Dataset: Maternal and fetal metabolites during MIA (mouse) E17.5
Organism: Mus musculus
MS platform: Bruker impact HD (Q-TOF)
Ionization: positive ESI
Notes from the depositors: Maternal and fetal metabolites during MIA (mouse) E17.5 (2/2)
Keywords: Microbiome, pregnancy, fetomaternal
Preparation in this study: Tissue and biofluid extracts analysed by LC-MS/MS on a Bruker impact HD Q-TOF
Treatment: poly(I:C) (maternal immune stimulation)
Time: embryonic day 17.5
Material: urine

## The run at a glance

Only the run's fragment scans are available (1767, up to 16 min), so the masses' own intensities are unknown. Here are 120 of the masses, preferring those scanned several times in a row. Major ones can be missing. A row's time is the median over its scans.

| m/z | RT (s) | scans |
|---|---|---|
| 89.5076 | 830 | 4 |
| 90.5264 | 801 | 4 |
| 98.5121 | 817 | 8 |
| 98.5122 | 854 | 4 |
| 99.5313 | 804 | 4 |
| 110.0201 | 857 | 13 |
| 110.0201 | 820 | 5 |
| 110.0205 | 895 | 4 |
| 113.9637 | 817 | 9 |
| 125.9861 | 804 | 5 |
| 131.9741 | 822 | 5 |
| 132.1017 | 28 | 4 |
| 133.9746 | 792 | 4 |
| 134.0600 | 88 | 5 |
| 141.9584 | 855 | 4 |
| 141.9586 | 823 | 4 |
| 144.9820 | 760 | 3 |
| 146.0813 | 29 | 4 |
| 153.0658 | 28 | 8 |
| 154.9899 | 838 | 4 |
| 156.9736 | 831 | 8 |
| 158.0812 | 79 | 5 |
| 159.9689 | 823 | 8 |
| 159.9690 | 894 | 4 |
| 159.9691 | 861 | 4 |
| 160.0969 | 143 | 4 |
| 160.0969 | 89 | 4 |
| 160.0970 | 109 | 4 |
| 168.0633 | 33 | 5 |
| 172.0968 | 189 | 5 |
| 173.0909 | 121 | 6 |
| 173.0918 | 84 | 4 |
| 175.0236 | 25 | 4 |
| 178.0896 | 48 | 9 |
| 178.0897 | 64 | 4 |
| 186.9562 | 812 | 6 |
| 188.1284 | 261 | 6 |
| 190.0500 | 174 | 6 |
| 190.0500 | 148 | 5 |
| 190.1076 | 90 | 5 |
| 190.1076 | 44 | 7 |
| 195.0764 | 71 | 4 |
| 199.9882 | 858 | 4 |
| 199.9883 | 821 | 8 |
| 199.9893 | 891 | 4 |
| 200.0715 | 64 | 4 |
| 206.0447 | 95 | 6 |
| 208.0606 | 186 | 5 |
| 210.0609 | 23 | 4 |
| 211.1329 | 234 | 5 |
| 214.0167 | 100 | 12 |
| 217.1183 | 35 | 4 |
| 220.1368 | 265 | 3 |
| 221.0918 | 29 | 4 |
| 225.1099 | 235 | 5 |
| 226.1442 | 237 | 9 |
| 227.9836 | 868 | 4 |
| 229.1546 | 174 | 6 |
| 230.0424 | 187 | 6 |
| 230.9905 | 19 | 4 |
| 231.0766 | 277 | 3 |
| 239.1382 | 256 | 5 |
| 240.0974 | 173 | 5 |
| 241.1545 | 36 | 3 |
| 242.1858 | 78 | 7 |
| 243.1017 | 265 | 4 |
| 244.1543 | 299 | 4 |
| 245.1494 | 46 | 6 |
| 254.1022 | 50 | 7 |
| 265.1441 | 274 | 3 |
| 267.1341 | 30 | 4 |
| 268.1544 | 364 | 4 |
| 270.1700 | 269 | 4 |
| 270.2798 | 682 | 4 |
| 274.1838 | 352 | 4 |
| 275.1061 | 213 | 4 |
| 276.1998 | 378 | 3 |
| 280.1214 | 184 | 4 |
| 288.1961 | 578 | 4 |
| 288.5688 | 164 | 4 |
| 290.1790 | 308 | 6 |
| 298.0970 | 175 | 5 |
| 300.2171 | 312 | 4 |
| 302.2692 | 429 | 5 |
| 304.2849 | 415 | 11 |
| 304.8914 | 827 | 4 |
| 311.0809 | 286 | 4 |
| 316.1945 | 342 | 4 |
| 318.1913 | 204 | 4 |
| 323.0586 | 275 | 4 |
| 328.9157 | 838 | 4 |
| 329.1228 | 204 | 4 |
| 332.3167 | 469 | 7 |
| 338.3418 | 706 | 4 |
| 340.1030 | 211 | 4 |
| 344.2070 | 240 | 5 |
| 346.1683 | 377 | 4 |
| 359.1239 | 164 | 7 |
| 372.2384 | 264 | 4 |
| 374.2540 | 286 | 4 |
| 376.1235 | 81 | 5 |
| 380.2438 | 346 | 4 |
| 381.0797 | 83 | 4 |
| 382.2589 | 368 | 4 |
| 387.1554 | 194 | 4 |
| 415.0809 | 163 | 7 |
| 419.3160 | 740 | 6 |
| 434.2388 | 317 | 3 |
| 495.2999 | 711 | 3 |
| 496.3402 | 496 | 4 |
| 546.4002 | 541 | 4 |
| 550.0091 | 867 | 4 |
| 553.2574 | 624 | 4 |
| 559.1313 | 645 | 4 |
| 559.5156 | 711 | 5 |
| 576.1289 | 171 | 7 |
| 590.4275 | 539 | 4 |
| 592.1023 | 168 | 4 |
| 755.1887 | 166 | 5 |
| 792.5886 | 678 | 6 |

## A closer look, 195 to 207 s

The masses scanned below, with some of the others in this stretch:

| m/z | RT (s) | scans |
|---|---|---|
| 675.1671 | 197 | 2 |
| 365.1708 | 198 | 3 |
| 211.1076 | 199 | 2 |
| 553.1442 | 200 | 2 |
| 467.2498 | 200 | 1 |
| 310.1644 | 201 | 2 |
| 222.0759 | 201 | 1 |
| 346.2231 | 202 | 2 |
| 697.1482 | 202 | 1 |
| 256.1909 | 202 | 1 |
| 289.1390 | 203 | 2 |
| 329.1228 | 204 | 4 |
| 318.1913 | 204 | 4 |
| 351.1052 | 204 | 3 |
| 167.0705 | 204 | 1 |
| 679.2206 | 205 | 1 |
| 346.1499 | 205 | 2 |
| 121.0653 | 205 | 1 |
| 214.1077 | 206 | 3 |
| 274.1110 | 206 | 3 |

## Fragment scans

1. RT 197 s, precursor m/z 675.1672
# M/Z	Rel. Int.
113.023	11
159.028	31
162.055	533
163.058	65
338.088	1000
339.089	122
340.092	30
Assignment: Tentative composition C30H31N2O16+. Confidence 0.67.
Annotated peaks: 162.055 = C9H8NO2+; 338.088 = C15H16NO8+

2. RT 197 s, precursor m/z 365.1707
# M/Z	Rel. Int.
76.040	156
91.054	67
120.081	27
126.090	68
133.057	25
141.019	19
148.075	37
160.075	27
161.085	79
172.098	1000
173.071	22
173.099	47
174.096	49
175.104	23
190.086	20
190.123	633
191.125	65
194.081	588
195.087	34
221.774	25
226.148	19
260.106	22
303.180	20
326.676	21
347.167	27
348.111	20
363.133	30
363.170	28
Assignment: Small ions: 91.054 C7H7+, 76.040 C2H6NO2+.

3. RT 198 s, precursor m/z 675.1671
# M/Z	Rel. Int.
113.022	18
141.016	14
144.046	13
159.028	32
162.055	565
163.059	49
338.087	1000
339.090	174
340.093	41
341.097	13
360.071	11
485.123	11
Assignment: Tentative composition C30H31N2O16+. Confidence 0.67.
Annotated peaks: 162.055 = C9H8NO2+; 338.087 = C15H16NO8+

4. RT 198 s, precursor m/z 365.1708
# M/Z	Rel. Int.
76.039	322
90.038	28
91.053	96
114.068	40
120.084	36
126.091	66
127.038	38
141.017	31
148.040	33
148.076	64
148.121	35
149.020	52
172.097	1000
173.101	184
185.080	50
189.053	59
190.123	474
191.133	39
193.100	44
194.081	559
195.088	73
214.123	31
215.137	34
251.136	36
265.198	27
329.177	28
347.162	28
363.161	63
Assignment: Candidate ion formulas, none certain: C18H25N2O6+, score 0.73. If right, neutral C18H24N2O6, [M+H]+. If C18H25N2O6+: fragment formulas: 195.088 C7H15O6+, 194.081 C10H12NO3+, 193.100 C15H13+, 190.123 C12H16NO+, 189.053 C11H9O3+, 185.080 C9H13O4+, 172.097 C8H14NO3+, 149.020 C3H5N2O5+, 148.076 C9H10NO+, 126.091 C7H12NO+, 91.053 C7H7+, 76.039 C2H6NO2+.

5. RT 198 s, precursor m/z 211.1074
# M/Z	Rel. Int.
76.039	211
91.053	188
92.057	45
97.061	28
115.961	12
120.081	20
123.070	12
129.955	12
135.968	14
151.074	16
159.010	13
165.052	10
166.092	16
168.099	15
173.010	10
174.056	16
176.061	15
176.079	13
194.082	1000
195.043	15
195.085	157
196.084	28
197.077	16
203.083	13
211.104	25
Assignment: Likely Phenylacetylglycine, O=C(O)CNC(=O)Cc1ccccc1 (C10H11NO3, [M+NH4]+). Confidence 0.85. Class: Carboxylic acids and derivatives.
Annotated peaks: 76.039 = C2H6NO2+; 91.053 = C7H7+ benzyl/tropylium; 194.082 = C10H12NO3+ (loss of NH3)
Candidates for C10H11NO3 [M+NH4]+, with the chance of each: Phenylacetylglycine, O=C(O)CNC(=O)Cc1ccccc1 85%; something else 15%

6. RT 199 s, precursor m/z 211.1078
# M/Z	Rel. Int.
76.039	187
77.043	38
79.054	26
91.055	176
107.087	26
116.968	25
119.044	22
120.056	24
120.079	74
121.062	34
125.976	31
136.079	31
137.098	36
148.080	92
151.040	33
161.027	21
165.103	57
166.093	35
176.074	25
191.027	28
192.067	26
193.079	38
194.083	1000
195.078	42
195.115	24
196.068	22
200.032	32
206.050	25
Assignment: Likely formula C10H14N2O3 ([M+H]+, ion C10H15N2O3+). Confidence 0.90.
Annotated peaks: 76.039 = C2H6NO2+; 91.055 = C7H7+; 165.103 = C9H13N2O+ (loss of CH2O2); 194.083 = C10H12NO3+ (loss of NH3)

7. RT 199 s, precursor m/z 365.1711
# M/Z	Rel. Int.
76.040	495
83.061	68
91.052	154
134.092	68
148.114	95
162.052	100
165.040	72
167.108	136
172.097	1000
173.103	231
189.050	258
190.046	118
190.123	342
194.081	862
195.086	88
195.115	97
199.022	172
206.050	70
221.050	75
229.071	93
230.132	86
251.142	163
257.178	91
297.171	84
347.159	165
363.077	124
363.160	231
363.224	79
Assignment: Tentative composition C18H25N2O6+. Confidence 0.66.
Annotated peaks: 76.040 = C2H6NO2+; 83.061 = C4H7N2+; 165.040 = C5H9O6+; 172.097 = C8H14NO3+; 189.050 = C6H9N2O5+; 190.123 = C12H16NO+; 194.081 = C10H12NO3+; 199.022 = C8H7O6+; 229.071 = C10H13O6+; 297.171 = C16H25O5+ (loss of C2N2O); 347.159 = C18H23N2O5+ (loss of H2O)

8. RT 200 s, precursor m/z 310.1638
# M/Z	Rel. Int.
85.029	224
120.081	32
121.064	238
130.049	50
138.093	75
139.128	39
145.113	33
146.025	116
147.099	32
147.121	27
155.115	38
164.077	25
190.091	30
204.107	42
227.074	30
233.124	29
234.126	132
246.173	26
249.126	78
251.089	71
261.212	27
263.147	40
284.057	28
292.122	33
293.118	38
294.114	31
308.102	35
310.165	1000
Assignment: Precursor loses C3H9N to 251.089. Small ions: 120.081 C8H10N+, 85.029 C4H5O2+.

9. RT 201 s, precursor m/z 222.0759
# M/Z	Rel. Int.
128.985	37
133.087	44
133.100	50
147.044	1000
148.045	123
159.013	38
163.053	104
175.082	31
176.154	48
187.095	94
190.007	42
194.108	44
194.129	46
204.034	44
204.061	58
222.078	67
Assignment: Tentative composition C11H12NO4+. Confidence 0.68.
Annotated peaks: 147.044 = C9H7O2+ (loss of C2H5NO2); 222.078 = precursor

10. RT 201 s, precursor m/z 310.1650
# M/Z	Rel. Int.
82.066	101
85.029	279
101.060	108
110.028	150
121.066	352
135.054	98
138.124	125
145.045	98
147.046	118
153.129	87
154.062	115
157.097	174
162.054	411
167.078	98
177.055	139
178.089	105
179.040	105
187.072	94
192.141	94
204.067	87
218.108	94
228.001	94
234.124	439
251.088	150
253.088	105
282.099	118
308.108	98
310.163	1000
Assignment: Small ions: 85.029 C4H5O2+, 82.066 C5H8N+.

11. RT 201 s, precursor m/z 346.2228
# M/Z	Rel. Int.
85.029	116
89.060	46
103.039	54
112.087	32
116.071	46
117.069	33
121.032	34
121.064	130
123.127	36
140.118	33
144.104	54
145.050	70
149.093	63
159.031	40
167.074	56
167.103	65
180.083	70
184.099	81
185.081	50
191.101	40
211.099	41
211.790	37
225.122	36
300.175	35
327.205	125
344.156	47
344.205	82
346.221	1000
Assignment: Tentative composition C17H32NO6+. The call may need more than this one scan.

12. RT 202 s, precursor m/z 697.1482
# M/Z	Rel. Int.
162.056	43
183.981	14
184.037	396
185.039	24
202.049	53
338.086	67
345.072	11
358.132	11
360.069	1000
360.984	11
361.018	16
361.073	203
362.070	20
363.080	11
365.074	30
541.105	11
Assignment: Tentative composition C30H30N2NaO16+. Confidence 0.87. Class: Organooxygen compounds.
Annotated peaks: 162.056 = C9H8NO2+; 184.037 = C9H7NNaO2+

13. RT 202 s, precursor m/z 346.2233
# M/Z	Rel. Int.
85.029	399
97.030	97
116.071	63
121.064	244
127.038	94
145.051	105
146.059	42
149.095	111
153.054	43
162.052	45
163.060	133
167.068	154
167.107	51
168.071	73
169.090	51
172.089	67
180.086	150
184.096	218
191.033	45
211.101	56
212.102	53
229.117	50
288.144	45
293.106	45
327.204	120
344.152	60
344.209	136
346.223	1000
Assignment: Candidate ion formulas, none certain: C17H32NO6+, score 0.86. If right, neutral C17H31NO6, [M+H]+. If C17H32NO6+: fragments: 288.144 C13H22NO6+, 184.096 C9H14NO3+, 180.086 C6H14NO5+, 167.107 C10H15O2+, 163.060 C6H11O5+, 153.054 C8H9O3+, 149.095 C10H13O+, 146.059 C9H8NO+, 145.051 C6H9O4+, 127.038 C6H7O3+, 121.064 C8H9O+, 116.071 C5H10NO2+, 85.029 C4H5O2+.

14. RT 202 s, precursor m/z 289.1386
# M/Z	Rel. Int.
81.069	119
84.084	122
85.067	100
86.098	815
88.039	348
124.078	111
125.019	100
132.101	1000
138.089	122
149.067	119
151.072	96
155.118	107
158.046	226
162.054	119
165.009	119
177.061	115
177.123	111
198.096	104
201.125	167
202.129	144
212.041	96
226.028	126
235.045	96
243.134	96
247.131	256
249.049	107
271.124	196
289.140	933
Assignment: Tentative composition C12H21N2O6+. Confidence 0.81. Class: Carboxylic acids and derivatives.
Annotated peaks: 81.069 = C6H9+; 88.039 = C3H6NO2+; 132.101 = C6H14NO2+; 151.072 = C4H11N2O4+; 155.118 = C8H15N2O+; 158.046 = C6H8NO4+; 162.054 = C9H8NO2+; 177.123 = C7H17N2O3+; 198.096 = C6H16NO6+ (loss of C6H5N); 201.125 = C9H17N2O3+ (loss of C3H4O3); 243.134 = C11H19N2O4+ (loss of CH2O2); 247.131 = C10H19N2O5+ (loss of C2H2O); 289.140 = precursor

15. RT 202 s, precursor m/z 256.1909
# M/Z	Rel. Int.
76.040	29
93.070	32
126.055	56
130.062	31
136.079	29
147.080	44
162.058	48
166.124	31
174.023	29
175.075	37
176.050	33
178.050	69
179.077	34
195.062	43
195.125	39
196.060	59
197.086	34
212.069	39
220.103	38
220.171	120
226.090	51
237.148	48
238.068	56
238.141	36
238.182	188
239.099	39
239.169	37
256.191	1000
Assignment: Composition C14H26NO3+; not identified further.

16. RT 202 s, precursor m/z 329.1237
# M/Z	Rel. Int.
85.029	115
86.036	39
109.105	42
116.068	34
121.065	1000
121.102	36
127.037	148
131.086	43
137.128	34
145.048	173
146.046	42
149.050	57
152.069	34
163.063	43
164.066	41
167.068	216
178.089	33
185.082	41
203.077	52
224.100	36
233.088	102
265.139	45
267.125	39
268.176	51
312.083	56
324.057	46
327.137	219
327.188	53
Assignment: Likely formula C15H20O8 ([M+H]+, ion C15H21O8+). Confidence 0.80.
Annotated peaks: 85.029 = C4H5O2+; 121.065 = C8H9O+; 131.086 = C10H11+; 145.048 = C6H9O4+; 185.082 = C9H13O4+

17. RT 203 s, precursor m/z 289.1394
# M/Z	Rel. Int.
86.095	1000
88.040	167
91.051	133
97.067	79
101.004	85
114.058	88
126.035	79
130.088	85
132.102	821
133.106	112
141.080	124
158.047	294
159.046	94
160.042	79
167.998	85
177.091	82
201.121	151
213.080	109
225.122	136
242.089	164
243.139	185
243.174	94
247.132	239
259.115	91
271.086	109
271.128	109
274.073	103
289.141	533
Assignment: Likely formula C12H20N2O6 ([M+H]+, ion C12H21N2O6+). Confidence 0.81. Class: Carboxylic acids and derivatives.
Annotated peaks: 86.095 = C5H12N+; 88.040 = C3H6NO2+; 91.051 = C2H7N2O2+; 132.102 = C6H14NO2+; 177.091 = C11H13O2+; 225.122 = C11H17N2O3+ (loss of CH2O2 + H2O); 271.128 = C12H19N2O5+ (loss of H2O); 289.141 = precursor

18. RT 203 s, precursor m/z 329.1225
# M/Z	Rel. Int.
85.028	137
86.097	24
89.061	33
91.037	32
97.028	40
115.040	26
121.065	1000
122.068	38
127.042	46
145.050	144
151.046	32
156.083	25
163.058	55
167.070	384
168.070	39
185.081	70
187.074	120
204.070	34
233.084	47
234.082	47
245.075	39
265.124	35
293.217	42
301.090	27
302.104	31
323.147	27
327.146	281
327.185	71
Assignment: Likely formula C15H20O8 ([M+H]+, ion C15H21O8+). Confidence 0.80.
Annotated peaks: 85.028 = C4H5O2+; 121.065 = C8H9O+; 145.050 = C6H9O4+; 167.070 = C9H11O3+; 185.081 = C9H13O4+; 187.074 = C12H11O2+

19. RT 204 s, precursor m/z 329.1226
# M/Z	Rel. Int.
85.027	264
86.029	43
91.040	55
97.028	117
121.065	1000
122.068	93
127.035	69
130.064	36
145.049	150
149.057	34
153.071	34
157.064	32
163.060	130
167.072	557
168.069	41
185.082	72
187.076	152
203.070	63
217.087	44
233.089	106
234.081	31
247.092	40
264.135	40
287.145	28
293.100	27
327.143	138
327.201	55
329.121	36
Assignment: Likely formula C15H20O8 ([M+H]+, ion C15H21O8+). Confidence 0.80.
Annotated peaks: 85.027 = C4H5O2+; 97.028 = C5H5O2+; 121.065 = C8H9O+; 145.049 = C6H9O4+; 163.060 = C6H11O5+; 167.072 = C9H11O3+; 185.082 = C9H13O4+; 187.076 = C12H11O2+; 203.070 = C12H11O3+; 217.087 = C13H13O3+; 329.121 = precursor

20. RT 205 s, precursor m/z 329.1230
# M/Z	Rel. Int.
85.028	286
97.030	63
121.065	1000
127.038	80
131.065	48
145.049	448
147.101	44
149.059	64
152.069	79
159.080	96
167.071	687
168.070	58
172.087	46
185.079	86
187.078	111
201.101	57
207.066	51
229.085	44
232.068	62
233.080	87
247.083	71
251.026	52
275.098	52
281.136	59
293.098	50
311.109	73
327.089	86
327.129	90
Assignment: Likely formula C15H20O8 ([M+H]+, ion C15H21O8+). Confidence 0.97.
Annotated peaks: 85.028 = C4H5O2+; 97.030 = C5H5O2+; 121.065 = C8H9O+; 127.038 = C6H7O3+; 145.049 = C6H9O4+; 147.101 = C7H15O3+; 149.059 = C9H9O2+; 159.080 = C11H11O+; 167.071 = C9H11O3+; 207.066 = C11H11O4+; 229.085 = C14H13O3+; 233.080 = C13H13O4+; 247.083 = C10H15O7+ (loss of C5H6O)

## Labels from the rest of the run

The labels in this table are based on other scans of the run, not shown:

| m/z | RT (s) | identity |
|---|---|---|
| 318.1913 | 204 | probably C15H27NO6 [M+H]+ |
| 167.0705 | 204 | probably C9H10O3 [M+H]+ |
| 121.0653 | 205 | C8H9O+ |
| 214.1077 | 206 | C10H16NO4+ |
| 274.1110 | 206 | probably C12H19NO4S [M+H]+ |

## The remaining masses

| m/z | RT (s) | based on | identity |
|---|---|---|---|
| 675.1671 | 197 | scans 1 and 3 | tentatively C30H31N2O16+ |
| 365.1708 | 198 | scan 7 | tentatively C18H25N2O6+ |
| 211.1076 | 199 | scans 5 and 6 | likely Phenylacetylglycine, C10H11NO3 [M+NH4]+ |
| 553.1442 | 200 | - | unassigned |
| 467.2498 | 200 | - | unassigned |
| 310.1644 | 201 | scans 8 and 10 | unassigned |
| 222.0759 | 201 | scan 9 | tentatively C11H12NO4+ |
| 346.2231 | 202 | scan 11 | tentatively C17H32NO6+ |
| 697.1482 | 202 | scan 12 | tentatively C30H30N2NaO16+ |
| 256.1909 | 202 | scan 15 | probably C14H26NO3+ |
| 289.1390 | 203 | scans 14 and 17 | probably C12H20N2O6 [M+H]+ |
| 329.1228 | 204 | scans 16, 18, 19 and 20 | probably C15H20O8 [M+H]+ |
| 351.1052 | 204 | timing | probably [M+Na]+ of the molecule that gives 329.1228 (C15H20O8) |
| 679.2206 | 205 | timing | probably [2M+Na]+ of the molecule that gives 329.1228 (C15H20O8) |
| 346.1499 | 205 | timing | probably [M+NH4]+ of the molecule that gives 329.1228 (C15H20O8) |

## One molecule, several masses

- At 204 s, 4 masses probably come from one molecule, C15H20O8: 329.1228 [M+H]+, 351.1052 [M+Na]+, 346.1499 [M+NH4]+ and 679.2206 [2M+Na]+.